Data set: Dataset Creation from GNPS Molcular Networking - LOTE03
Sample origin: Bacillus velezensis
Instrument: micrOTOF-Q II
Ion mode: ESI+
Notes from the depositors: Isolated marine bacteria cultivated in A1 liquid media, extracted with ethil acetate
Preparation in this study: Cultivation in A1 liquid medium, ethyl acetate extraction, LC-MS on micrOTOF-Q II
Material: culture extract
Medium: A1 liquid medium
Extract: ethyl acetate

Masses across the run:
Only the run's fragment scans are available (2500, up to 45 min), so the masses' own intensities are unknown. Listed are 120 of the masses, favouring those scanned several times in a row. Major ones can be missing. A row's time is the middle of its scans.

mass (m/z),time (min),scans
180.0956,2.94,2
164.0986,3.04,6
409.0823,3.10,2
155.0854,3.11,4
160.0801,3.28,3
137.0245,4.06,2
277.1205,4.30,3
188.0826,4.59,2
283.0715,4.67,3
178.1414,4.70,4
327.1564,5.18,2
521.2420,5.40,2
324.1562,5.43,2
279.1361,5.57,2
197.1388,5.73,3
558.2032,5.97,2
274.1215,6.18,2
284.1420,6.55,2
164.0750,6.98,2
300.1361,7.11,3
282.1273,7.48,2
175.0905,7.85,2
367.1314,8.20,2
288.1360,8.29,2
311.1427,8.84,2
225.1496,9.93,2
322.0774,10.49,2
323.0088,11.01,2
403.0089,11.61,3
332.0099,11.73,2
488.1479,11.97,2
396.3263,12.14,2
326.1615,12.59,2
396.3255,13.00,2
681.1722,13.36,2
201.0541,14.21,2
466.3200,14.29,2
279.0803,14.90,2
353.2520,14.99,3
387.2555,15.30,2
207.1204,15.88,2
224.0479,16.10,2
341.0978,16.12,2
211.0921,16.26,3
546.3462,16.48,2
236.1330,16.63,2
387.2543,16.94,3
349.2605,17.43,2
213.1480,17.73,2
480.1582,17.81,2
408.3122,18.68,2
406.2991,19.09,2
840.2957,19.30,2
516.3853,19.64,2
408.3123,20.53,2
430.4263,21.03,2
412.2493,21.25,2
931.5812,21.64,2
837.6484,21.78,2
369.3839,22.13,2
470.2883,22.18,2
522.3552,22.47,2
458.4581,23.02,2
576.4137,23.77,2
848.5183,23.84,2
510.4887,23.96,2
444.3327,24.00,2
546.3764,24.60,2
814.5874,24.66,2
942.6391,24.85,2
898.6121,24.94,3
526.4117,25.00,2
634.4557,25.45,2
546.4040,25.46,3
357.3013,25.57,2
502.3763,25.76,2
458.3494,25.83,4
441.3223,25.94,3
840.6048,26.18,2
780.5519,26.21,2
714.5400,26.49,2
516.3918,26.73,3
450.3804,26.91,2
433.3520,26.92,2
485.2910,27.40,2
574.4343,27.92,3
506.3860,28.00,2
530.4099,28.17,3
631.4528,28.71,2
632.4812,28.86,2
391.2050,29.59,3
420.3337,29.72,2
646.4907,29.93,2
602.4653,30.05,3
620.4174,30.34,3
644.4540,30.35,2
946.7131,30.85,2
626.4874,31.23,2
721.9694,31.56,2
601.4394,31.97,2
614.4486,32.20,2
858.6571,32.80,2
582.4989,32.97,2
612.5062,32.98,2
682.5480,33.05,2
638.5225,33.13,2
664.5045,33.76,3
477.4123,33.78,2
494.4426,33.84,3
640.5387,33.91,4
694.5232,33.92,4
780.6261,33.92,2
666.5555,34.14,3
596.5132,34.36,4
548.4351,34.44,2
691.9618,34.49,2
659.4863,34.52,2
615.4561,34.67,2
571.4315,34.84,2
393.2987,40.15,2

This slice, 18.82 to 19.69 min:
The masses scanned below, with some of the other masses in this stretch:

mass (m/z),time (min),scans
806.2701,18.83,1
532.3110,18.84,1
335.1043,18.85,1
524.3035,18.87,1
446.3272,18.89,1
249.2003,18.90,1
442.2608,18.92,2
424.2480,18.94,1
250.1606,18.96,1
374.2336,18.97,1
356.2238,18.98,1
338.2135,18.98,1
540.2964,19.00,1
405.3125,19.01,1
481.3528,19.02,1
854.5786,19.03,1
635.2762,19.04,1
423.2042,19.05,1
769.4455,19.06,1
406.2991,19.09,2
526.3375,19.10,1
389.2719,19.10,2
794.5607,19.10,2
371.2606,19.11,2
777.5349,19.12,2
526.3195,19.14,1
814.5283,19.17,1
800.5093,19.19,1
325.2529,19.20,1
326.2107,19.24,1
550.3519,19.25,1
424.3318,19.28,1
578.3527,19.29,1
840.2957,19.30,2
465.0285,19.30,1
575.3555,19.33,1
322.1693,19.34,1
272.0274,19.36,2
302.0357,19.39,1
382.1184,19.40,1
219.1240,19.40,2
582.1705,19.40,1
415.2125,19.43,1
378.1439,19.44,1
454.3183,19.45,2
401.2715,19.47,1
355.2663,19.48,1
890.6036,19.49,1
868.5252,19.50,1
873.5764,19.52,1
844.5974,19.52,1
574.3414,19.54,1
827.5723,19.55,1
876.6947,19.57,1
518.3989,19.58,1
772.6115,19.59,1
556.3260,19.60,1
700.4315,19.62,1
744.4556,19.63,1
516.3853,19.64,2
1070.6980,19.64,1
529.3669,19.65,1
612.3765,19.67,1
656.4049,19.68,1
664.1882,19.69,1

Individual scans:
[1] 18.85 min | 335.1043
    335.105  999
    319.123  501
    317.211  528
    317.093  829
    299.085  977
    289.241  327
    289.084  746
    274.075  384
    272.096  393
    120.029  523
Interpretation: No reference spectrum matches. Tentative formulas, best first: C16H16FN2O5+ 0.31. Neutral losses: H2O to 317.093.

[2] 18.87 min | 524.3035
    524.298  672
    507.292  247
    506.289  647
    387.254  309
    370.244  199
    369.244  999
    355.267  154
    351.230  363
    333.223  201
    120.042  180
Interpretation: Tentative composition C31H42NO6+. Estimated probability 0.61.
Peak formulas, by exact mass:
- m/z 506.289 C31H40NO5+
- m/z 387.254 C24H35O4+
- m/z 369.244 C24H33O3+
- m/z 351.230 C24H31O2+
- m/z 333.223 C24H29O+

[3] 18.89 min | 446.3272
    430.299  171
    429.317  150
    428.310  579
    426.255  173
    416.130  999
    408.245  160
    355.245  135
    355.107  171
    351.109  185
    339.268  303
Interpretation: Tentative composition C27H44NO4+. Some main peaks are unassigned, so the spectrum may be mixed.

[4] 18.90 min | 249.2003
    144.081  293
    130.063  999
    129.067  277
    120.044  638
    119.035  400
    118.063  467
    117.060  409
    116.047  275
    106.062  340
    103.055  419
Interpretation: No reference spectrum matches. No confident formula.

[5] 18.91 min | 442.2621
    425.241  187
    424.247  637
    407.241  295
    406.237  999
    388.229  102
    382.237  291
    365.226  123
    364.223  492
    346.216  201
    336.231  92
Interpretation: Composition C26H36NO5+; not identified further. Estimated probability 0.98.
Peak formulas, by exact mass:
- m/z 424.247 C26H34NO4+
- m/z 406.237 C26H32NO3+
- m/z 388.229 C26H30NO2+
- m/z 382.237 C24H32NO3+
- m/z 364.223 C21H32O5+•
- m/z 346.216 C24H28NO+
- m/z 336.231 C23H30NO+

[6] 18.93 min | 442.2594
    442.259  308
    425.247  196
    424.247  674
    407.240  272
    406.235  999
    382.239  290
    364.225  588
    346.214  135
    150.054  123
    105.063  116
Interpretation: Composition C26H36NO5+; not identified further. Estimated probability 0.98.
Peak formulas, by exact mass:
- m/z 442.259 C26H36NO5+ precursor
- m/z 424.247 C26H34NO4+
- m/z 406.235 C26H32NO3+
- m/z 382.239 C24H32NO3+
- m/z 346.214 C21H30O4+•

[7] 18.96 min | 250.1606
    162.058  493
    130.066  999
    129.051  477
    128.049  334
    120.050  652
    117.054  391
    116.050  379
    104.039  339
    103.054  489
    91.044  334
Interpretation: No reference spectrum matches. No confident formula. Fragments with one fitting formula: 130.066 C9H8N+, 128.049 C9H6N+, 116.050 C8H6N+.

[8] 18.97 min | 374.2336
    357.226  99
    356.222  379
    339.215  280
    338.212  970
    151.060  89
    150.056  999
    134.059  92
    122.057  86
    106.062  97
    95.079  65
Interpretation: C22H32NO4+; most likely C22H31NO4 as [M+H]+. No structure assigned. Estimated probability 0.81.
Peak formulas, by exact mass:
- m/z 356.222 C22H30NO3+
- m/z 338.212 C22H28NO2+
- m/z 150.056 C8H8NO2+

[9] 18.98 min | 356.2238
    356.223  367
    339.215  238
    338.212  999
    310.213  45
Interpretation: Appears at about the same time as scan 8, and the two masses fit one molecule, C22H31NO4, as [M+H]+ there and [M+H-H2O]+ here. The ion is then C22H30NO3+.
Peak formulas, by exact mass:
- m/z 356.223 C22H30NO3+ precursor
- m/z 338.212 C22H28NO2+

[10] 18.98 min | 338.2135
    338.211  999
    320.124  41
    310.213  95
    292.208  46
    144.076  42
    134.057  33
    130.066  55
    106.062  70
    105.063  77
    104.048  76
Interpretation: Tentative composition C22H28NO2+. Another ion of the same compound would help confirm this.

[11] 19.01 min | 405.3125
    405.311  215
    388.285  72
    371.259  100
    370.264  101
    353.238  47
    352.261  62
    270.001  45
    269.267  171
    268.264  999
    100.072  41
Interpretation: Tentative composition C24H41N2O3+. Estimated probability 0.80.
Peak formulas, by exact mass:
- m/z 405.311 C24H41N2O3+ precursor
- m/z 388.285 C24H38NO3+
- m/z 268.264 C17H34NO+

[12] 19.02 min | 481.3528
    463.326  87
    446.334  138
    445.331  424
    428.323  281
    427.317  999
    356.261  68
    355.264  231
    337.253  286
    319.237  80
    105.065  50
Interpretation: Tentative composition C28H49O6+. This scan alone may not settle the call.

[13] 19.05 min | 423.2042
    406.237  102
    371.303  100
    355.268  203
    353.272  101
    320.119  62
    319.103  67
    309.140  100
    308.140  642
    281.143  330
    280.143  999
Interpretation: Tentative composition C23H27N4O4+. Estimated probability 0.60.
Peak formulas, by exact mass:
- m/z 320.119 C22H14N3+
- m/z 309.140 C22H17N2+
- m/z 308.140 C18H18N3O2+
- m/z 281.143 C18H19NO2+•
- m/z 280.143 C17H18N3O+

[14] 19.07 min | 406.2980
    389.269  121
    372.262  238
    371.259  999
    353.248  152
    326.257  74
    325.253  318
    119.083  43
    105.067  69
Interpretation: [M+NH4]+ of C24H36O4; best candidate, uncertain: 3,12-Diketocholanic acid, CC(CCC(=O)O)C1CCC2C3CCC4CC(=O)CCC4(C)C3CC(=O)C12C. Estimated probability 0.57. Class: Steroids and steroid derivatives. This scan alone may not settle the call.
Peak formulas, by exact mass:
- m/z 389.269 C24H37O4+
- m/z 371.259 C24H35O3+
- m/z 353.248 C24H33O2+
- m/z 325.253 C23H33O+
Ranked candidates for C24H36O4 [M+NH4]+:
- 3,12-Diketocholanic acid, CC(CCC(=O)O)C1CCC2C3CCC4CC(=O)CCC4(C)C3CC(=O)C12C, p=0.57
- 3,7-Diketocholanic acid, CC(CCC(=O)O)C1CCC2C3C(=O)CC4CC(=O)CCC4(C)C3CCC12C, p=0.06
- 7,12-Dioxo-5beta-cholan-24-oic acid, CC(CCC(=O)O)C1CCC2C3C(=O)CC4CCCCC4(C)C3CC(=O)C12C, p=0.03
- something else, p=0.34

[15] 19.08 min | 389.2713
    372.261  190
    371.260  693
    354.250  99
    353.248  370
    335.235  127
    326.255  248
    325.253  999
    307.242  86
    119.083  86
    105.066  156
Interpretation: [M+H]+ of C24H36O4; best candidate, uncertain: 3,12-Diketocholanic acid, CC(CCC(=O)O)C1CCC2C3CCC4CC(=O)CCC4(C)C3CC(=O)C12C. Estimated probability 0.63. Class: Steroids and steroid derivatives.
Peak formulas, by exact mass:
- m/z 371.260 C24H35O3+
- m/z 353.248 C24H33O2+
- m/z 335.235 C24H31O+
- m/z 325.253 C23H33O+
- m/z 307.242 C23H31+
Ranked candidates for C24H36O4 [M+H]+:
- 3,12-Diketocholanic acid, CC(CCC(=O)O)C1CCC2C3CCC4CC(=O)CCC4(C)C3CC(=O)C12C, p=0.63
- 3,7-Diketocholanic acid, CC(CCC(=O)O)C1CCC2C3C(=O)CC4CC(=O)CCC4(C)C3CCC12C, p=0.04
- something else, p=0.33

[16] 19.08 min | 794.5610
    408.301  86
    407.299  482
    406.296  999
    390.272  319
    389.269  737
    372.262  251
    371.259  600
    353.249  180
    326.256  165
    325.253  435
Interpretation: Elutes with scan 14, and together they fit one molecule, C24H36O4, as [M+NH4]+ there and [2M+NH4]+ here. [2M+NH4]+ of C24H36O4; best candidate, uncertain: 3,12-Diketocholanic acid, CC(CCC(=O)O)C1CCC2C3CCC4CC(=O)CCC4(C)C3CC(=O)C12C. Estimated probability 0.61. Class: Steroids and steroid derivatives. Another ion of the same compound would help confirm this.
Peak formulas, by exact mass:
- m/z 406.296 C24H40NO4+
- m/z 389.269 C24H37O4+
- m/z 371.259 C24H35O3+
- m/z 353.249 C24H33O2+
- m/z 325.253 C23H33O+

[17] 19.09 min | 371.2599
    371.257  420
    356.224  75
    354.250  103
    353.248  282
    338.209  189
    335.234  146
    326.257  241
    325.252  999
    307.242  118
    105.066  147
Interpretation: Composition C24H35O3+; not identified further. Estimated probability 1.00.
Peak formulas, by exact mass:
- m/z 371.257 C24H35O3+ precursor
- m/z 353.248 C24H33O2+
- m/z 325.252 C23H33O+
- m/z 307.242 C23H31+

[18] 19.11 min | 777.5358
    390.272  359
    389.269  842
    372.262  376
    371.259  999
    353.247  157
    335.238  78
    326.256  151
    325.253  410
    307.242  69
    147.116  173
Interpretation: Elutes with scan 14, and together they fit one molecule, C24H36O4, as [M+NH4]+ there and [2M+H]+ here. So this ion is probably C48H73O8+.
Peak formulas, by exact mass:
- m/z 389.269 C24H37O4+
- m/z 371.259 C24H35O3+
- m/z 353.247 C24H33O2+
- m/z 335.238 C24H31O+
- m/z 325.253 C23H33O+
- m/z 307.242 C23H31+
- m/z 147.116 C11H15+

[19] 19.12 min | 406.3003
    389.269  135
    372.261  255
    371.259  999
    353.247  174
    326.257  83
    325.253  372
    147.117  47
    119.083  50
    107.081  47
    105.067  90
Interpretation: C24H40NO4+; most likely C24H36O4 as [M+NH4]+. No structure assigned. Estimated probability 0.96. Class: Steroids and steroid derivatives.
Peak formulas, by exact mass:
- m/z 389.269 C24H37O4+
- m/z 371.259 C24H35O3+
- m/z 353.247 C24H33O2+
- m/z 325.253 C23H33O+
- m/z 147.117 C11H15+
Ranked candidates for C24H36O4 [M+NH4]+:
- 3,12-Diketocholanic acid, CC(CCC(=O)O)C1CCC2C3CCC4CC(=O)CCC4(C)C3CC(=O)C12C, p=0.45
- 3,7-Diketocholanic acid, CC(CCC(=O)O)C1CCC2C3C(=O)CC4CC(=O)CCC4(C)C3CCC12C, p=0.07
- something else, p=0.48

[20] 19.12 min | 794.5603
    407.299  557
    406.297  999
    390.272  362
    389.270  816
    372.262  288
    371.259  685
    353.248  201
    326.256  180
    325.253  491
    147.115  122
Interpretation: Comes out with scan 14, and together they fit one molecule, C24H36O4, as [M+NH4]+ there and [2M+NH4]+ here. [2M+NH4]+ of C24H36O4; best candidate, uncertain: 3,12-Diketocholanic acid, CC(CCC(=O)O)C1CCC2C3CCC4CC(=O)CCC4(C)C3CC(=O)C12C. Estimated probability 0.52. Class: Steroids and steroid derivatives. Another ion of the same compound would help confirm this.
Peak formulas, by exact mass:
- m/z 407.299 C21H43O7+
- m/z 406.297 C24H40NO4+
- m/z 389.270 C24H37O4+
- m/z 371.259 C24H35O3+
- m/z 353.248 C24H33O2+
- m/z 325.253 C23H33O+

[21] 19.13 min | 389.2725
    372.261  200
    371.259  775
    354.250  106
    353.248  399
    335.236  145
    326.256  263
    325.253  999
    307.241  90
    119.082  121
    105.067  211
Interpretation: [M+H]+ of C24H36O4; best candidate, uncertain: 3,12-Diketocholanic acid, CC(CCC(=O)O)C1CCC2C3CCC4CC(=O)CCC4(C)C3CC(=O)C12C. Estimated probability 0.62. Class: Steroids and steroid derivatives. This scan alone may not settle the call.
Peak formulas, by exact mass:
- m/z 371.259 C24H35O3+
- m/z 353.248 C24H33O2+
- m/z 335.236 C24H31O+
- m/z 325.253 C23H33O+
- m/z 307.241 C23H31+
Ranked candidates for C24H36O4 [M+H]+:
- 3,12-Diketocholanic acid, CC(CCC(=O)O)C1CCC2C3CCC4CC(=O)CCC4(C)C3CC(=O)C12C, p=0.62
- 3,7-Diketocholanic acid, CC(CCC(=O)O)C1CCC2C3C(=O)CC4CC(=O)CCC4(C)C3CCC12C, p=0.04
- something else, p=0.34

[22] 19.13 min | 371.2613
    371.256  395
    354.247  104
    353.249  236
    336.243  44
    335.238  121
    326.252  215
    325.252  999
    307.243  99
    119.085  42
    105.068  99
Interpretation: Composition C24H35O3+; not identified further. Estimated probability 0.98.
Peak formulas, by exact mass:
- m/z 371.256 C24H35O3+ precursor
- m/z 353.249 C24H33O2+
- m/z 335.238 C24H31O+
- m/z 325.252 C23H33O+
- m/z 307.243 C23H31+
- m/z 119.085 C9H11+

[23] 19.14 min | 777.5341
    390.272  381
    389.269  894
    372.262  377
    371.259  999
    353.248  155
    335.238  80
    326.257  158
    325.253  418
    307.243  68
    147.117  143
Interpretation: Elutes with scan 14, and together they fit one molecule, C24H36O4, as [M+NH4]+ there and [2M+H]+ here. So this ion is probably C48H73O8+.
Peak formulas, by exact mass:
- m/z 389.269 C24H37O4+
- m/z 371.259 C24H35O3+
- m/z 353.248 C24H33O2+
- m/z 335.238 C24H31O+
- m/z 325.253 C23H33O+
- m/z 307.243 C23H31+
- m/z 147.117 C11H15+

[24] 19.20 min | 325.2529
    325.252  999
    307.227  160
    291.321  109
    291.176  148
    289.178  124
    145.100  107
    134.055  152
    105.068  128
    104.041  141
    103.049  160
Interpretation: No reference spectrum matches. No confident formula. Fragments with one fitting formula: 103.049 C3H7N2O2+.

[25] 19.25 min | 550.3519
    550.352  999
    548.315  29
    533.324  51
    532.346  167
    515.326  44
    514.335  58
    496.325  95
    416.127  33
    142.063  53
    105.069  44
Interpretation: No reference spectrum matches. No confident formula. Neutral losses: NH3 to 533.324.

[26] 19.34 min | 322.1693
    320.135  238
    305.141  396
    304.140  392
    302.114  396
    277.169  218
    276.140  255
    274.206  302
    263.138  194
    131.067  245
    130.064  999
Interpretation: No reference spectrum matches. No confident formula. Neutral losses: NH3 to 305.141.

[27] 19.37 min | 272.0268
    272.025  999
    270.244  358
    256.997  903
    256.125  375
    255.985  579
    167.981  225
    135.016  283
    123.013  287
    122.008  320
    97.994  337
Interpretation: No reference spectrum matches. No confident formula.

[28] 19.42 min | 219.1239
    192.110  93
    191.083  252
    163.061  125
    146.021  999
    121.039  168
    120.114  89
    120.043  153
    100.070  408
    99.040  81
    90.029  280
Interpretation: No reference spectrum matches. No confident formula. Neutral losses: C4H8 to 163.061.

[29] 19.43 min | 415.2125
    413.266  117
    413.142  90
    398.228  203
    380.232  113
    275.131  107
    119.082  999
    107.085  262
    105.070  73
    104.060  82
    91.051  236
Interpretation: Tentative composition C24H31O6+. Some main peaks are unassigned, so the spectrum may be mixed.

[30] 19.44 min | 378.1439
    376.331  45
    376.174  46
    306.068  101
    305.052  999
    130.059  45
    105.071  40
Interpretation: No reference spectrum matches. Tentative formulas, best first: C19H19F3N3O2+ 0.16.

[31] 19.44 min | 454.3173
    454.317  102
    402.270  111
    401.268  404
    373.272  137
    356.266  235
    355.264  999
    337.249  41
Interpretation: C25H44NO6+; most likely C25H40O6 as [M+NH4]+. No structure assigned. Estimated probability 0.98. Class: Steroids and steroid derivatives.
Peak formulas, by exact mass:
- m/z 454.317 C25H44NO6+ precursor
- m/z 401.268 C25H37O4+
- m/z 373.272 C24H37O3+
- m/z 355.264 C24H35O2+
Ranked candidates for C25H40O6 [M+NH4]+:
- CC(CCC(=O)O)C1CCC2C3C(O)CC4CC(OC=O)CCC4(C)C3CC(O)C12C (in silico), p=0.08
- CC(CC(C(=O)O)C(=O)O)C1CCC2C3CCC4CC(O)CCC4(C)C3CC(O)C12C, p=0.06
- something else, p=0.86

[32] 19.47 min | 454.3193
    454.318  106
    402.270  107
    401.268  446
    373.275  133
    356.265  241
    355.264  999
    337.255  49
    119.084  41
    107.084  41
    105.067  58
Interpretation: C25H44NO6+; most likely C25H40O6 as [M+NH4]+. No structure assigned. Estimated probability 0.98. Class: Steroids and steroid derivatives.
Peak formulas, by exact mass:
- m/z 454.318 C25H44NO6+ precursor
- m/z 401.268 C25H37O4+
- m/z 373.275 C24H37O3+
- m/z 355.264 C24H35O2+
- m/z 337.255 C24H33O+
Ranked candidates for C25H40O6 [M+NH4]+:
- CC(CCC(=O)O)C1CCC2C3C(O)CC4CC(OC=O)CCC4(C)C3CC(O)C12C (in silico), p=0.08
- CC(CC(C(=O)O)C(=O)O)C1CCC2C3CCC4CC(O)CCC4(C)C3CC(O)C12C, p=0.06
- something else, p=0.86

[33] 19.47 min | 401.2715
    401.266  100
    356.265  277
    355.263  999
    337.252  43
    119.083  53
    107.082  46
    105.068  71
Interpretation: Comes out with scan 31, and together they fit one molecule, C25H40O6, as [M+NH4]+ there and [M+H-2H2O]+ here. The ion is then C25H37O4+.
Peak formulas, by exact mass:
- m/z 401.266 C25H37O4+ precursor
- m/z 355.263 C24H35O2+
- m/z 337.252 C24H33O+
Ranked candidates for C25H36O4 [M+H]+:
- Asperterpenoid B, CC(C)C1CCC2(C)CCC3(C(=O)O)CC4=C(C(=O)O)CCC4C4(C)CC4C3C12, p=0.14
- something else, p=0.86

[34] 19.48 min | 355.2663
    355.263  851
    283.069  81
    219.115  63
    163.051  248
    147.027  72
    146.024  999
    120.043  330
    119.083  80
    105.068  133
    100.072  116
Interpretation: Tentative composition C24H35O2+. This spectrum alone may not be enough to confirm it. Some main peaks are unassigned, so the spectrum may be mixed.

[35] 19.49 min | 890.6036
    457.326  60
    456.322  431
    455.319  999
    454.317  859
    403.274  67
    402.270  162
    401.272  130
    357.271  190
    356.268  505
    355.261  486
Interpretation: Comes out with scan 31, and together they fit one molecule, C25H40O6, as [M+NH4]+ there and [2M+NH4]+ here. The ion is then C50H84NO12+.
Peak formulas, by exact mass:
- m/z 454.317 C25H44NO6+
- m/z 355.261 C24H35O2+

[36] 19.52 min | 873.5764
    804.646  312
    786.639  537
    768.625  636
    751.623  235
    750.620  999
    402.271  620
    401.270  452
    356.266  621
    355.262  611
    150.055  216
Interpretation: Comes out with scan 31, and the two masses fit one molecule, C25H40O6, as [M+NH4]+ there and [2M+H]+ here. That would make the ion C50H81O12+.

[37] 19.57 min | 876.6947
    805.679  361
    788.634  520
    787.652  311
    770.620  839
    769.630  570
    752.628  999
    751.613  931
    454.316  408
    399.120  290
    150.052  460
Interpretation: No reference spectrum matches. No confident formula.

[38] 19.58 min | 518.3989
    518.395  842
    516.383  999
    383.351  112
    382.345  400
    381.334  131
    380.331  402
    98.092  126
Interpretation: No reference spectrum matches. Tentative formulas, best first: C28H57NO5P+ 0.27.

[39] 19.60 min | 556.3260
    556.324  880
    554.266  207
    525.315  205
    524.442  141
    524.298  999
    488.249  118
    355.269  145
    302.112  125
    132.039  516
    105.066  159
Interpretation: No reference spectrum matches. No confident formula. Neutral losses: CH4O to 524.298. Fragments with one fitting formula: 105.066 C3H9N2O2+.

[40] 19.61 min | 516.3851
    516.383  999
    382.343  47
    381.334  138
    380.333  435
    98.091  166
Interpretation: Tentative composition C35H50NO2+. Estimated probability 0.86. Class: Steroids and steroid derivatives.
Peak formulas, by exact mass:
- m/z 516.383 C35H50NO2+ precursor
- m/z 380.333 C27H42N+
Ranked candidates for C35H49NO2 [M+H]+:
- CC1CCC2C(C)C3C(CC4C5CC=C6CC(OC(=O)Cc7ccccc7)CCC6(C)C5CCC43C)N2C1 (in silico), p=0.08
- CC1CCC2C(C)C3CCC4C(CC5C4CC=C4CC(OC(=O)Cc6ccccc6)CCC45C)C3CN2C1 (in silico), p=0.06
- something else, p=0.86

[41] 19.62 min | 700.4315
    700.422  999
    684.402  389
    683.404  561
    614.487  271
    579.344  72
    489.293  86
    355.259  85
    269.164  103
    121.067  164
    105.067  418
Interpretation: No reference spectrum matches. No confident formula. Neutral losses: NH3 to 683.404.

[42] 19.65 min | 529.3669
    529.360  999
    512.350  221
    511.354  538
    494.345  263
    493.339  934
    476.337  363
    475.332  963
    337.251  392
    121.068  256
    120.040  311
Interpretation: C31H49N2O5+; most likely C31H48N2O5 as [M+H]+. No structure assigned. Estimated probability 0.77. Class: Steroids and steroid derivatives.
Peak formulas, by exact mass:
- m/z 511.354 C31H47N2O4+
- m/z 475.332 C31H43N2O2+

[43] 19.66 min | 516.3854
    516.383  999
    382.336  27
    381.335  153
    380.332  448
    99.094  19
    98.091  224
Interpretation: Tentative composition C35H50NO2+. Estimated probability 0.86. Class: Steroids and steroid derivatives.
Peak formulas, by exact mass:
- m/z 516.383 C35H50NO2+ precursor
- m/z 380.332 C27H42N+
Ranked candidates for C35H49NO2 [M+H]+:
- CC1CCC2C(C)C3C(CC4C5CC=C6CC(OC(=O)Cc7ccccc7)CCC6(C)C5CCC43C)N2C1 (in silico), p=0.08
- CC1CCC2C(C)C3CCC4C(CC5C4CC=C4CC(OC(=O)Cc6ccccc6)CCC45C)C3CN2C1 (in silico), p=0.06
- something else, p=0.86

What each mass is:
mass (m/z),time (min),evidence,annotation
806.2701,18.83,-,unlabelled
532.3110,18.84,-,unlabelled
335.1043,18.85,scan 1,unlabelled
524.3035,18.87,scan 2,tentatively C31H42NO6+
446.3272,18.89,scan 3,tentatively C27H44NO4+ (the spectrum may be mixed)
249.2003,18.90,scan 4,unlabelled
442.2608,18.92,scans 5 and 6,C26H36NO5+
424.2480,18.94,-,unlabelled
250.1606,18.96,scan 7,unlabelled
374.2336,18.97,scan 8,probably C22H31NO4 [M+H]+
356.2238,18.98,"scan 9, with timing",probably [M+H-H2O]+ of the molecule that gives 374.2336 (C22H31NO4)
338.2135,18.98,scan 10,tentatively C22H28NO2+
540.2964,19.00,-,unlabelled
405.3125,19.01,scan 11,tentatively C24H41N2O3+
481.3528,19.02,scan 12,tentatively C28H49O6+
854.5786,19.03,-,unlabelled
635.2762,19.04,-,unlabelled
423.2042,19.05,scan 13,tentatively C23H27N4O4+
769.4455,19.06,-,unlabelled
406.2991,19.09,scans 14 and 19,"tentatively 3,12-Diketocholanic acid, C24H36O4 [M+NH4]+"
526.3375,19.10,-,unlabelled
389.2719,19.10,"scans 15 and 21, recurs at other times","tentatively 3,12-Diketocholanic acid, C24H36O4 [M+H]+ (perhaps background, or a peak's tail)"
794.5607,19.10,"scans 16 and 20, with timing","probably [2M+NH4]+ of the molecule that gives 406.2991 (tentatively 3,12-Diketocholanic acid)"
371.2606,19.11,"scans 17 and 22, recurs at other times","C24H35O3+ (perhaps background, or a peak's tail)"
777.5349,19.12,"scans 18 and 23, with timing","probably [2M+H]+ of the molecule that gives 406.2991 (tentatively 3,12-Diketocholanic acid)"
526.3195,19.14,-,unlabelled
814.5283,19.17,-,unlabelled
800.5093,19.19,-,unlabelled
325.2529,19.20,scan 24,unlabelled
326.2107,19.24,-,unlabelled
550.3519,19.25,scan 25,unlabelled
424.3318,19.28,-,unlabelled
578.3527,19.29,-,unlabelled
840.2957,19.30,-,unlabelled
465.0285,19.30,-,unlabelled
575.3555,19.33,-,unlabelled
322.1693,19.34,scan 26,unlabelled
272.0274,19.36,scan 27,unlabelled
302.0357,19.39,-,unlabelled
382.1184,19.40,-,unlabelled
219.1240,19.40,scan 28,unlabelled
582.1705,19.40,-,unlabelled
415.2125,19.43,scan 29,tentatively C24H31O6+ (the spectrum may be mixed)
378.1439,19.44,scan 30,unlabelled
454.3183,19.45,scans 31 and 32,probably C25H40O6 [M+NH4]+
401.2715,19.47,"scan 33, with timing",probably [M+H-2H2O]+ of the molecule that gives 454.3183 (C25H40O6)
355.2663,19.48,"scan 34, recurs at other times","tentatively C24H35O2+ (the spectrum may be mixed) (perhaps background, or a peak's tail)"
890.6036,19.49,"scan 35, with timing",probably [2M+NH4]+ of the molecule that gives 454.3183 (C25H40O6)
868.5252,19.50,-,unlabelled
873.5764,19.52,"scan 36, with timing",probably [2M+H]+ of the molecule that gives 454.3183 (C25H40O6)
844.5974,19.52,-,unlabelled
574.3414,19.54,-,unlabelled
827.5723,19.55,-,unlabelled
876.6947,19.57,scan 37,unlabelled
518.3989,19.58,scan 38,unlabelled
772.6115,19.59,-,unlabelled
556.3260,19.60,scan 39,unlabelled
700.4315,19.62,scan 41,unlabelled
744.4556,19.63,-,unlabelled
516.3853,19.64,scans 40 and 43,tentatively C35H50NO2+
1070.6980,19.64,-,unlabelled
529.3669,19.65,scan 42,probably C31H48N2O5 [M+H]+
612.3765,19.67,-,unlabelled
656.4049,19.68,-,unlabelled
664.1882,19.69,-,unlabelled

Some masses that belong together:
- At 18.97 min, 2 masses probably come from one molecule, C22H31NO4: 374.2336 [M+H]+ and 356.2238 [M+H-H2O]+.
- At 19.09 min, 3 masses probably come from one molecule, tentatively 3,12-Diketocholanic acid (C24H36O4): 406.2991 [M+NH4]+, 777.5349 [2M+H]+ and 794.5607 [2M+NH4]+.
- At 19.45 min, 4 masses probably come from one molecule, C25H40O6: 454.3183 [M+NH4]+, 401.2715 [M+H-2H2O]+, 873.5764 [2M+H]+ and 890.6036 [2M+NH4]+.